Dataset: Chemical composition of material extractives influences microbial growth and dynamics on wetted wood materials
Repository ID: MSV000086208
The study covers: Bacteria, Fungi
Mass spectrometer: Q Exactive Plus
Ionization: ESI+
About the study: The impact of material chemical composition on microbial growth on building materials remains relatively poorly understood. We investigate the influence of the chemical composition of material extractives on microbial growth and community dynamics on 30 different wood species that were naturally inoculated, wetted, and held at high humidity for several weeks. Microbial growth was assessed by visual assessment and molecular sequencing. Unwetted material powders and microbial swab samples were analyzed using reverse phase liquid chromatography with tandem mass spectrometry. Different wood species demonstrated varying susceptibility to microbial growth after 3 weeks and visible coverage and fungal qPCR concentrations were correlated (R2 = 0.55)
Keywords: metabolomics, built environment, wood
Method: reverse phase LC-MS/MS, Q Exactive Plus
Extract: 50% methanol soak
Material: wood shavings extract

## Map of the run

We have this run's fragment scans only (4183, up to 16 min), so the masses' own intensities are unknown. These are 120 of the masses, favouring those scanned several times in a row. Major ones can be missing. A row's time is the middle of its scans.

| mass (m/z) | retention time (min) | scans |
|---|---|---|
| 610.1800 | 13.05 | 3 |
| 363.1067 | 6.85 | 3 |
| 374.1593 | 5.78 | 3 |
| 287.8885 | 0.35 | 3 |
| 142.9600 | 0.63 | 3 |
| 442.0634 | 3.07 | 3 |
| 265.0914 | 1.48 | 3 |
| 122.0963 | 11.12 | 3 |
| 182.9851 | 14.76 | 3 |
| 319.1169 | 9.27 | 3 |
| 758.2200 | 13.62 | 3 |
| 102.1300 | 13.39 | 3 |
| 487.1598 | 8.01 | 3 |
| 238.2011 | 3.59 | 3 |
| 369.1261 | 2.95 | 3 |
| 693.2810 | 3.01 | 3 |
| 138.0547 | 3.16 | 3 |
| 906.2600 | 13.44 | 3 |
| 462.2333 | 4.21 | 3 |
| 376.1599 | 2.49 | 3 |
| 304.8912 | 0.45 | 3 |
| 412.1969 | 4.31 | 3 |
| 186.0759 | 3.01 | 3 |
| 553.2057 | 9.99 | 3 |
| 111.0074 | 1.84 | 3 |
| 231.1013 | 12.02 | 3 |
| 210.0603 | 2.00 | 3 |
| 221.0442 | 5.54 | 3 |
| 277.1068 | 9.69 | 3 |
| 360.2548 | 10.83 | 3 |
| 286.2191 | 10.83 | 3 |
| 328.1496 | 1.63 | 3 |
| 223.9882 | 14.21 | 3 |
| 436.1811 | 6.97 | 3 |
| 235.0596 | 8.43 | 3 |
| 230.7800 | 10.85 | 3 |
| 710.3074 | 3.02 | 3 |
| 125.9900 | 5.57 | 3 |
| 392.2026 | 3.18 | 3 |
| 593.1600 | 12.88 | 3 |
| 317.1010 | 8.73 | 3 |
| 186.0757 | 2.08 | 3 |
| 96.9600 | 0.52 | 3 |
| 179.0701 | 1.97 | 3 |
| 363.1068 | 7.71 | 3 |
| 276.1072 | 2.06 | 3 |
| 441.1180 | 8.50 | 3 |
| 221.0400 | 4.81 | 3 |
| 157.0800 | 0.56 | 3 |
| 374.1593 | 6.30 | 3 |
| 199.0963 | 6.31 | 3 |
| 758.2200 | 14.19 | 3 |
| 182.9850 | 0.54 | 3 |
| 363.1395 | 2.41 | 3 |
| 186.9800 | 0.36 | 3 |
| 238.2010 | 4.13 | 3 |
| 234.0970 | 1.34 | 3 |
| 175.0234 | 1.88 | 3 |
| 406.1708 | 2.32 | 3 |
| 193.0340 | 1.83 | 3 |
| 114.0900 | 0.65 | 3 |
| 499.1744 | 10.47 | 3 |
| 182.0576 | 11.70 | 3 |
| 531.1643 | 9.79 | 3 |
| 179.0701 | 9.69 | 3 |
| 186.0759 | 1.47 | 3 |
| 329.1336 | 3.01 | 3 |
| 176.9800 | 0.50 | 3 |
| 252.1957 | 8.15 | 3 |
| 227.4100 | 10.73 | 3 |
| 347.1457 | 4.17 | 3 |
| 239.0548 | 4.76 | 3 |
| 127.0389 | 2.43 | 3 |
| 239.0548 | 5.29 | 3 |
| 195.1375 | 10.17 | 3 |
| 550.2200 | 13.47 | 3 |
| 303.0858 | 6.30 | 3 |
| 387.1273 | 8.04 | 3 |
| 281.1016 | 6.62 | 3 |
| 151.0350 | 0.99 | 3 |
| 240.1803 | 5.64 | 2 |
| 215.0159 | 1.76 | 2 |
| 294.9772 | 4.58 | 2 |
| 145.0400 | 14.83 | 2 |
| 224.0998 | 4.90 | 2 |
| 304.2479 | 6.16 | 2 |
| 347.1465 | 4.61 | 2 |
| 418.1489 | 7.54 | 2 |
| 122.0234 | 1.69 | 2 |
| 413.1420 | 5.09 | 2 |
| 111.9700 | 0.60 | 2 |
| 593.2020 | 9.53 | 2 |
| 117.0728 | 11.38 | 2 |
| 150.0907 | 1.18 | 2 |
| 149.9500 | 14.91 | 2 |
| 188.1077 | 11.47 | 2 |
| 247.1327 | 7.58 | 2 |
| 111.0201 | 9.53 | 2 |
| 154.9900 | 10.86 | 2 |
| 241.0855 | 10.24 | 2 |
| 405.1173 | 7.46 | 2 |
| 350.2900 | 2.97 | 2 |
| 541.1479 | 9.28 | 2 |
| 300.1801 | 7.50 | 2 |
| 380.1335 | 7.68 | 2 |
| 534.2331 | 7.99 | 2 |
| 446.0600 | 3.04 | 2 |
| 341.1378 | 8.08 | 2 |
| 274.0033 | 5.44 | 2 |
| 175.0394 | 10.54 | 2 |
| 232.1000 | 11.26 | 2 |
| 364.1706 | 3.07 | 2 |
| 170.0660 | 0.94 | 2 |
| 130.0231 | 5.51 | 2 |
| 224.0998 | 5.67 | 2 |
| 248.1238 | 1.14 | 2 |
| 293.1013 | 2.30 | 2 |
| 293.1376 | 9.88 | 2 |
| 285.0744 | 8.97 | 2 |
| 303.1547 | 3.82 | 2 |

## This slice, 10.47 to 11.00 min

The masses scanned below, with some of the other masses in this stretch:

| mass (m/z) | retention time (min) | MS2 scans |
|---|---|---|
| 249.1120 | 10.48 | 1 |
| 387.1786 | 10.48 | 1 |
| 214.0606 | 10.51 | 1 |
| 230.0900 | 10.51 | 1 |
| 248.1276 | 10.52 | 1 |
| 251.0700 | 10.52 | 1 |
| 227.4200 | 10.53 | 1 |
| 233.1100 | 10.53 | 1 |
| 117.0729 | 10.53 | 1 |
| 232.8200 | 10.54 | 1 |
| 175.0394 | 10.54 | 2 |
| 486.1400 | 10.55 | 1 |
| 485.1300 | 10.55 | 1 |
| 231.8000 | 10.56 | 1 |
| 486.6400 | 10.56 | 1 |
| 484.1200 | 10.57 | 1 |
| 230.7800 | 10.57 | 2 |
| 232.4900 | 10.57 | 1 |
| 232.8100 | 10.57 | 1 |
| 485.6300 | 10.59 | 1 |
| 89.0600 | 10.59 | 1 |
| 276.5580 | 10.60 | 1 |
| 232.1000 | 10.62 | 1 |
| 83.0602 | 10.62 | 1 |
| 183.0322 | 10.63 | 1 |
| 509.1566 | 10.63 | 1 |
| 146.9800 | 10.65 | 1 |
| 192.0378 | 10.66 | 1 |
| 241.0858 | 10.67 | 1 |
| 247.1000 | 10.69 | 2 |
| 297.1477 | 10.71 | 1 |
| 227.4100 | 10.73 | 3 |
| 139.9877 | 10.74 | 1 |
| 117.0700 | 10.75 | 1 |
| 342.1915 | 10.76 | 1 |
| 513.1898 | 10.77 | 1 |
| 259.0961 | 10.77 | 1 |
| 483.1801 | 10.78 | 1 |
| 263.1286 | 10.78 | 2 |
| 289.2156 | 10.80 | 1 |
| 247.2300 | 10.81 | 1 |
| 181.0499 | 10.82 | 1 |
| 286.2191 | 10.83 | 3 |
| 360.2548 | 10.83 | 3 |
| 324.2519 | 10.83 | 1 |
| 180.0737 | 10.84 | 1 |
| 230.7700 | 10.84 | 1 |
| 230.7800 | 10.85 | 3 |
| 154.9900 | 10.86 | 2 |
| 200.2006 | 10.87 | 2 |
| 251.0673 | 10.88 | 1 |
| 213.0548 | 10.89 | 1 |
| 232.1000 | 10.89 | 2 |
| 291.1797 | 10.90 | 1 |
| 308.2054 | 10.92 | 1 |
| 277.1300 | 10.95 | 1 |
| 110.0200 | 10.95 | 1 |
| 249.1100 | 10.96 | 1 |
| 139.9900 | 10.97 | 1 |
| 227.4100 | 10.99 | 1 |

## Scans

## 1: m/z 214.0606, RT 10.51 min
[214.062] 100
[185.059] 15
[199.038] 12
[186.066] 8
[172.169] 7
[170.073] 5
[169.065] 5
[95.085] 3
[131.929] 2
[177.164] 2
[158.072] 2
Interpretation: Mass differences fit CO to 186.066. Ranked ion formulas (unconfirmed): C11H8N3O2+, score 0.88. Top candidate: [M+H]+ of C11H7N3O2. Assuming C11H8N3O2+: assigned product ions: 186.066 C10H8N3O+, 158.072 C9H8N3+.

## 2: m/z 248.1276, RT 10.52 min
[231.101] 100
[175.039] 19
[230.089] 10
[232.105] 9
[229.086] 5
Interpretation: Composition C14H18NO3+; not identified further.
Fragment ions:
- 231.101: C14H15O3+ (loss of NH3)
- 175.039: C10H7O3+ (loss of C4H11N)

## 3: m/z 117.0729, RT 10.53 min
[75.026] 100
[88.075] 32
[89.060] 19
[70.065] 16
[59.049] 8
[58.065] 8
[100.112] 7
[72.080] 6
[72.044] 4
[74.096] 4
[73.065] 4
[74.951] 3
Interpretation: Mass differences fit C3H6 to 75.026.

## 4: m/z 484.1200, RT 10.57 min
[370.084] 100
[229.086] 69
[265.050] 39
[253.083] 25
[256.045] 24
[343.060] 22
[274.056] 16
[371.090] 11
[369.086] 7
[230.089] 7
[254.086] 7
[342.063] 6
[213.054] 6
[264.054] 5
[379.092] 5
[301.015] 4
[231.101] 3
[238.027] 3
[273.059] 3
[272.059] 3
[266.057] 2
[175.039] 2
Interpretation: Ranked ion formulas (unconfirmed): C22H23NNaO10+, score 0.11.

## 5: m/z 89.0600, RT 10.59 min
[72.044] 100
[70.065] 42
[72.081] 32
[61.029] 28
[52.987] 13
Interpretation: Mass differences fit C2H4 to 61.029. Small ions: 61.029 C2H5O2+.

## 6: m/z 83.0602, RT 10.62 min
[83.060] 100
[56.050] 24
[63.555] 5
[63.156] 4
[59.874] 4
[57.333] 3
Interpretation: C4H7N2+; most likely C4H6N2 as [M+H]+. No structure assigned. A better scan would help confirm this.
Fragment ions:
- 83.060: C4H7N2+ (precursor)
- 56.050: C3H6N+ (loss of HCN)
Structure candidates for C4H6N2 [M+H]+, most likely first:
- Fomepizole, Cc1cn[nH]c1 0.34
- 4-methylimidazole, Cc1cnc[nH]1 0.06
- not listed 0.60

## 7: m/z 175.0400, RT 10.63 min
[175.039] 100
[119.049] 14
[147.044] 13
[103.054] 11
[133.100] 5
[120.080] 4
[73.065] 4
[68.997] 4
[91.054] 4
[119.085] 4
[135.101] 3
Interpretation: Mass differences fit CO to 147.044. Small ions: 103.054 C8H7+. Ranked ion formulas (unconfirmed): C10H7O3+, score 0.25.

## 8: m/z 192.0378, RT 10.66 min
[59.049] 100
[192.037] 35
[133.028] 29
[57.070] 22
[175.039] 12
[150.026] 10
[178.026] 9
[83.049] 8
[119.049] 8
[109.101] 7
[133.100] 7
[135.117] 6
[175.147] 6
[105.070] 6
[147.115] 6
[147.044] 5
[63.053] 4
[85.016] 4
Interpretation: Mass differences fit C2H2O to 150.026.

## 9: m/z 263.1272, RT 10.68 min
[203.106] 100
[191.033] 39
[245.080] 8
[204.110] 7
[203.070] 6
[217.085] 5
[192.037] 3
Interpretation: Ion formula probably C15H19O4+.
Fragment ions:
- 217.085: C13H13O3+ (loss of C2H6O)
- 203.106: C13H15O2+ (loss of C2H4O2)
- 203.070: C12H11O3+ (loss of C3H8O)
- 191.033: C10H7O4+ (loss of C5H12)

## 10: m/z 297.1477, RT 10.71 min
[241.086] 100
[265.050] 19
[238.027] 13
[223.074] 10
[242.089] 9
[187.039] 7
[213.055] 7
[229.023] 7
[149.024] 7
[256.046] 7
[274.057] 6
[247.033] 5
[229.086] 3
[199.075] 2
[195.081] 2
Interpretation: C19H21O3+; most likely C19H20O3 as [M+H]+. No structure assigned.
Fragment ions:
- 241.086: C15H13O3+ (loss of C4H8)
- 223.074: C15H11O2+ (loss of C4H10O)
- 213.055: C13H9O3+ (loss of C6H12)
- 187.039: C11H7O3+
- 149.024: C8H5O3+

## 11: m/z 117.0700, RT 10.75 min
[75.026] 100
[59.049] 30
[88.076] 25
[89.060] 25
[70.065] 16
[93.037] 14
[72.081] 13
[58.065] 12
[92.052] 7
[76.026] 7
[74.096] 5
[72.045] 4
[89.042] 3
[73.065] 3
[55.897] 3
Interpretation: Unknown.

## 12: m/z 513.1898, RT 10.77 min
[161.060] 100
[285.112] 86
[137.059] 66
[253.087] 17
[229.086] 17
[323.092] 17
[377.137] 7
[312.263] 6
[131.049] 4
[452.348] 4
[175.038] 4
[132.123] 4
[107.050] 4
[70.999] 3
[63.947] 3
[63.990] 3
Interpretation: Ranked ion formulas (unconfirmed): C31H29O7+, score 0.38.

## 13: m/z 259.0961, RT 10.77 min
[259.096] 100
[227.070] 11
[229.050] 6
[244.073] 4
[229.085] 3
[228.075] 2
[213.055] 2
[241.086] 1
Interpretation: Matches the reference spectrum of Xanthoxyletin. Formula C15H14O4, ion [M+H]+, structure COc1c2c(cc3oc(=O)ccc13)OC(C)(C)C=C2.
Fragment ions:
- 259.096: C15H15O4+ (precursor)
- 241.086: C15H13O3+ (loss of H2O)
- 229.085: C14H13O3+ (loss of CH2O)
- 229.050: C13H9O4+ (loss of C2H6)
- 227.070: C14H11O3+ (loss of CH4O)
- 213.055: C13H9O3+ (loss of C2H6O)

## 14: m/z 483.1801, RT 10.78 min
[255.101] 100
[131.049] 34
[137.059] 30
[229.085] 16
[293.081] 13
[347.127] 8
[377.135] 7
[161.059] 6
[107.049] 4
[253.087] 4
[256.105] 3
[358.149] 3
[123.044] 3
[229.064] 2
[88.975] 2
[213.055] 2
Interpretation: C30H27O6+; most likely C30H26O6 as [M+H]+. No structure assigned.
Fragment ions:
- 377.135: C23H21O5+
- 347.127: C22H19O4+
- 293.081: C18H13O4+
- 255.101: C16H15O3+
- 229.085: C14H13O3+
- 161.059: C10H9O2+
- 137.059: C8H9O2+
- 131.049: C9H7O+

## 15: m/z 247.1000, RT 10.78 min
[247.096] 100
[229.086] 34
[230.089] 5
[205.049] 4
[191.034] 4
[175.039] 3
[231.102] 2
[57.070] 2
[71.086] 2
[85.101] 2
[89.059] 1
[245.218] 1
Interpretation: Reads as metal adduct ion.

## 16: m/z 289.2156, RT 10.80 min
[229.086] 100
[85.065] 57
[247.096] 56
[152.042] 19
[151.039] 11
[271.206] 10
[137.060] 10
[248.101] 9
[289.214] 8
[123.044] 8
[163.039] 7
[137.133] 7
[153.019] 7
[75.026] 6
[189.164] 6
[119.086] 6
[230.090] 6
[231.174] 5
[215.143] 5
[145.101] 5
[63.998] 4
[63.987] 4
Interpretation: Mass differences fit H2O to 271.206. Small ions: 137.133 C10H17+, 119.086 C9H11+.

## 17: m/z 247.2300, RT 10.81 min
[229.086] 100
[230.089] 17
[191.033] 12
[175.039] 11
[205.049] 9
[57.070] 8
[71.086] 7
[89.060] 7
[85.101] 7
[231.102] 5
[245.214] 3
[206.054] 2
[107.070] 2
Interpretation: No annotation.

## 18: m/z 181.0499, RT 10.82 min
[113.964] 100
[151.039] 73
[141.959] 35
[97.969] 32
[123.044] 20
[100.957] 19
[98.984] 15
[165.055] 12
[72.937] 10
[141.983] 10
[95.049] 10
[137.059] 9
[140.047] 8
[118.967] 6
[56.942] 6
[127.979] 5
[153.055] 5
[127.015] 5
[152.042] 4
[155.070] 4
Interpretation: Ion formula probably C9H9O4+. May be an in-source fragment. Much of the strong signal is not assigned to this ion.

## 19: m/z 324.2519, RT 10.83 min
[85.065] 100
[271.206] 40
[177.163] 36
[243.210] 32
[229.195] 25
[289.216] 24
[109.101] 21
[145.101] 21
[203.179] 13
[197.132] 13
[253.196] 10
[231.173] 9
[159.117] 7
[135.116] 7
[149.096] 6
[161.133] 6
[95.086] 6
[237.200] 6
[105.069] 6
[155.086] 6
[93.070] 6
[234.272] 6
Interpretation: Mass differences fit H2O + NH3 to 289.216. Ranked ion formulas (unconfirmed): C19H34NO3+, score 0.65. Top candidate: [M+H]+ of C19H33NO3. Assuming C19H34NO3+: fragment formulas: 289.216 C19H29O2+, 271.206 C19H27O+, 253.196 C19H25+, 243.210 C18H27+, 231.173 C16H23O+, 229.195 C17H25+, 203.179 C15H23+, 177.163 C13H21+, 161.133 C12H17+, 159.117 C12H15+, 155.086 C12H11+, 149.096 C10H13O+, 145.101 C11H13+, 135.116 C10H15+, 109.101 C8H13+, 105.069 C8H9+, 95.086 C7H11+, 93.070 C7H9+, 85.065 C5H9O+.

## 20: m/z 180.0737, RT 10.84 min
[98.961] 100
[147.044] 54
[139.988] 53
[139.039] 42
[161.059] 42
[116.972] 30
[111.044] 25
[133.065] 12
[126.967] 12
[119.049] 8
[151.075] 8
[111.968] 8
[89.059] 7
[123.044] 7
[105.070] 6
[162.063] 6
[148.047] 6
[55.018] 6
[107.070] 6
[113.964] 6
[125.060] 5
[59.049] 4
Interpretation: Ion formula probably C10H11O3+. What was isolated is the M+1 isotope of that ion.

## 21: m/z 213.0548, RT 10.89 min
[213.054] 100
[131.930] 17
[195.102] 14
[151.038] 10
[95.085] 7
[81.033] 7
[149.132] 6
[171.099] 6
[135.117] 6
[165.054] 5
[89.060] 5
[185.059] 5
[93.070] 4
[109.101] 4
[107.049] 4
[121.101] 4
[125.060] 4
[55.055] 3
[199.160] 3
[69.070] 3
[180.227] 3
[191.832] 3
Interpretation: Ion formula probably C13H9O3+. Another ion of the same compound would help confirm this.

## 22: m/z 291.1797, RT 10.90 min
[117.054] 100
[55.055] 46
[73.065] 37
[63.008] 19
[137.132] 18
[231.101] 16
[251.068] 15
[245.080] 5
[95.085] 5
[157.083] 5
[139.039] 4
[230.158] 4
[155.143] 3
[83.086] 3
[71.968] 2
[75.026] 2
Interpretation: C14H27O6+; most likely C14H26O6 as [M+H]+. No structure assigned.
Fragment ions:
- 139.039: C7H7O3+
- 137.132: C10H17+
- 117.054: C5H9O3+
- 95.085: C7H11+
- 73.065: C4H9O+
- 63.008: CH3O3+
- 55.055: C4H7+
Structure candidates for C14H26O6 [M+H]+, most likely first:
- CC(OC(=O)OC(C)(C)C)C(C)OC(=O)OC(C)(C)C 0.08
- CC(C)COC(=O)OC(C)C(C)OC(=O)OCC(C)C 0.04
- butan-2-yl 3-butan-2-yloxycarbonyloxybutan-2-yl carbonate, CCC(C)OC(=O)OC(C)C(C)OC(=O)OC(C)CC 0.04
- not listed 0.84

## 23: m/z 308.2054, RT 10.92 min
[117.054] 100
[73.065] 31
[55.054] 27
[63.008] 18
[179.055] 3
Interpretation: Elutes with scan 22, and the two masses fit one molecule, C14H26O6, as [M+H]+ there and [M+NH4]+ here. So this ion is probably C14H30NO6+.
Fragment ions:
- 117.054: C5H9O3+
- 73.065: C4H9O+
- 63.008: CH3O3+
- 55.054: C4H7+
Structure candidates for C14H26O6 [M+NH4]+, most likely first:
- CC(OC(=O)OC(C)(C)C)C(C)OC(=O)OC(C)(C)C 0.11
- CC(C)(C)OC(=O)OCCCCOC(=O)OC(C)(C)C (in silico) 0.08
- butan-2-yl 3-butan-2-yloxycarbonyloxybutan-2-yl carbonate, CCC(C)OC(=O)OC(C)C(C)OC(=O)OC(C)CC 0.04
- not listed 0.77

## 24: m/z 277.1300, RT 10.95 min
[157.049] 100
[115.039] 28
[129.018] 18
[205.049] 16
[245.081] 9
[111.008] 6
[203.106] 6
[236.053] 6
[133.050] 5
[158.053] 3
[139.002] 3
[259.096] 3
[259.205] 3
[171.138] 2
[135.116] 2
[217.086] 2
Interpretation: [M+H]+ of C12H20O7, probably Triethyl citrate, CCOC(=O)CC(O)(CC(=O)OCC)C(=O)OCC. Likely class: Carboxylic acids and derivatives.
Fragment ions:
- 157.049: C7H9O4+
- 133.050: C5H9O4+
- 129.018: C5H5O4+
- 115.039: C5H7O3+
- 111.008: C5H3O3+
Structure candidates for C12H20O7 [M+H]+, most likely first:
- Triethyl citrate, CCOC(=O)CC(O)(CC(=O)OCC)C(=O)OCC 0.89
- not listed 0.11

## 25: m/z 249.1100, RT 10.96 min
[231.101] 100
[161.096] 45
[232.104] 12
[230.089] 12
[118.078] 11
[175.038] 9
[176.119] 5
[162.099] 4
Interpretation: Ranked ion formulas (unconfirmed): C14H17O4+, score 0.87. Top candidate: [M+H]+ of C14H16O4. Assuming C14H17O4+: fragment formulas: 231.101 C14H15O3+, 175.038 C10H7O3+, 161.096 C11H13O+.

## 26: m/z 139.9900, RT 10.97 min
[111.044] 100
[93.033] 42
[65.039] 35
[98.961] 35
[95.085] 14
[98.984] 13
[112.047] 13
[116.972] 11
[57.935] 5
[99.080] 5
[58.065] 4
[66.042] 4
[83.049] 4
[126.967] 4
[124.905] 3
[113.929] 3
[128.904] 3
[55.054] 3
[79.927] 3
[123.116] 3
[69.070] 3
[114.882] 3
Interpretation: No annotation.

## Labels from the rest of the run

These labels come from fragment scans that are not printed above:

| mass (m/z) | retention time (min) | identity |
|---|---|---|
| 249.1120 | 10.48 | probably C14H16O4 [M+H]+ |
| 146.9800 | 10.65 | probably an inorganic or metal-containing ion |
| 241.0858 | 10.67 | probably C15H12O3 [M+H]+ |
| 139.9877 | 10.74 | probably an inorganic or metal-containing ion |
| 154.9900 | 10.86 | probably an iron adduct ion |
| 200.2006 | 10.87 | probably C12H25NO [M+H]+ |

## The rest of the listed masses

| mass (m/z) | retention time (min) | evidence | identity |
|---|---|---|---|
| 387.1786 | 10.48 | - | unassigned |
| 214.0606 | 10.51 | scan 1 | unassigned |
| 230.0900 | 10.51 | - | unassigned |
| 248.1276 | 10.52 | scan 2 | C14H18NO3+ |
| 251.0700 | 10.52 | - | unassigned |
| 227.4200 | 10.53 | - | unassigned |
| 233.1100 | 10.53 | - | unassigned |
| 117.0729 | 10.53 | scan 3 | unassigned |
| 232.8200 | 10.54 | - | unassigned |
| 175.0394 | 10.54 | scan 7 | unassigned |
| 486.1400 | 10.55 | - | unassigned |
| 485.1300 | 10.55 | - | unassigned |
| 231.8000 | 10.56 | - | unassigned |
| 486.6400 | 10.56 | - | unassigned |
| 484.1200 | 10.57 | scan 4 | unassigned |
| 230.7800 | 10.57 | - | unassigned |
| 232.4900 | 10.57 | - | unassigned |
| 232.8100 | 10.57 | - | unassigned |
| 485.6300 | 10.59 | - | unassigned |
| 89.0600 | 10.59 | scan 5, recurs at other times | unassigned (perhaps background, or a peak's tail) |
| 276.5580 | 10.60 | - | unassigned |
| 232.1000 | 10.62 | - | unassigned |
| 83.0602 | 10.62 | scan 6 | probably C4H6N2 [M+H]+ |
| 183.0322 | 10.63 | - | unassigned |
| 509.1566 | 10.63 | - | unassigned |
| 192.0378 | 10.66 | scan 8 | unassigned |
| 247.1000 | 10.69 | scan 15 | probably a metal adduct ion |
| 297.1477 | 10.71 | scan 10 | probably C19H20O3 [M+H]+ |
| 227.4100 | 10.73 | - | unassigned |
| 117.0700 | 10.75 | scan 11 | unassigned |
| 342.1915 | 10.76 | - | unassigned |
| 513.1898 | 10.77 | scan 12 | unassigned |
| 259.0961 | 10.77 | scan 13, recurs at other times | putatively Xanthoxyletin, C15H14O4 [M+H]+ (perhaps background, or a peak's tail) |
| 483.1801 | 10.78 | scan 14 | probably C30H26O6 [M+H]+ |
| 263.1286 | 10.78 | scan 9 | tentatively C15H19O4+ |
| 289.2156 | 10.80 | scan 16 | unassigned |
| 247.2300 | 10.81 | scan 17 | unassigned |
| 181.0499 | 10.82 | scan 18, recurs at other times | tentatively C9H9O4+ (the spectrum may be mixed) (perhaps background, or a peak's tail) |
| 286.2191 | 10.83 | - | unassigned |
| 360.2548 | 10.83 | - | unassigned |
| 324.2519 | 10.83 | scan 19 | unassigned |
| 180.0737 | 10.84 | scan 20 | perhaps an isotope peak of C10H11O3+ |
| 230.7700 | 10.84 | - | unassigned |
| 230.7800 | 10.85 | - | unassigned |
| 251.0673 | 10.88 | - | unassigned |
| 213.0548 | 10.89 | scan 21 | tentatively C13H9O3+ |
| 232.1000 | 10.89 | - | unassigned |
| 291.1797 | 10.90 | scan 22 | probably C14H26O6 [M+H]+ |
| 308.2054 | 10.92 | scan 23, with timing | probably [M+NH4]+ of the molecule that gives 291.1797 (C14H26O6) |
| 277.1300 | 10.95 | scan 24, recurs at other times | likely Triethyl citrate, C12H20O7 [M+H]+, usually a lab contaminant (perhaps background, or a peak's tail) |
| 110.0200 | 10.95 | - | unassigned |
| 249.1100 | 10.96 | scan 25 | unassigned |
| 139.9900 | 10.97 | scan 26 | unassigned |
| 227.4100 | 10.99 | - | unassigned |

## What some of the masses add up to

- At 10.90 min, 2 masses probably come from one molecule, C14H26O6: 291.1797 [M+H]+ and 308.2054 [M+NH4]+.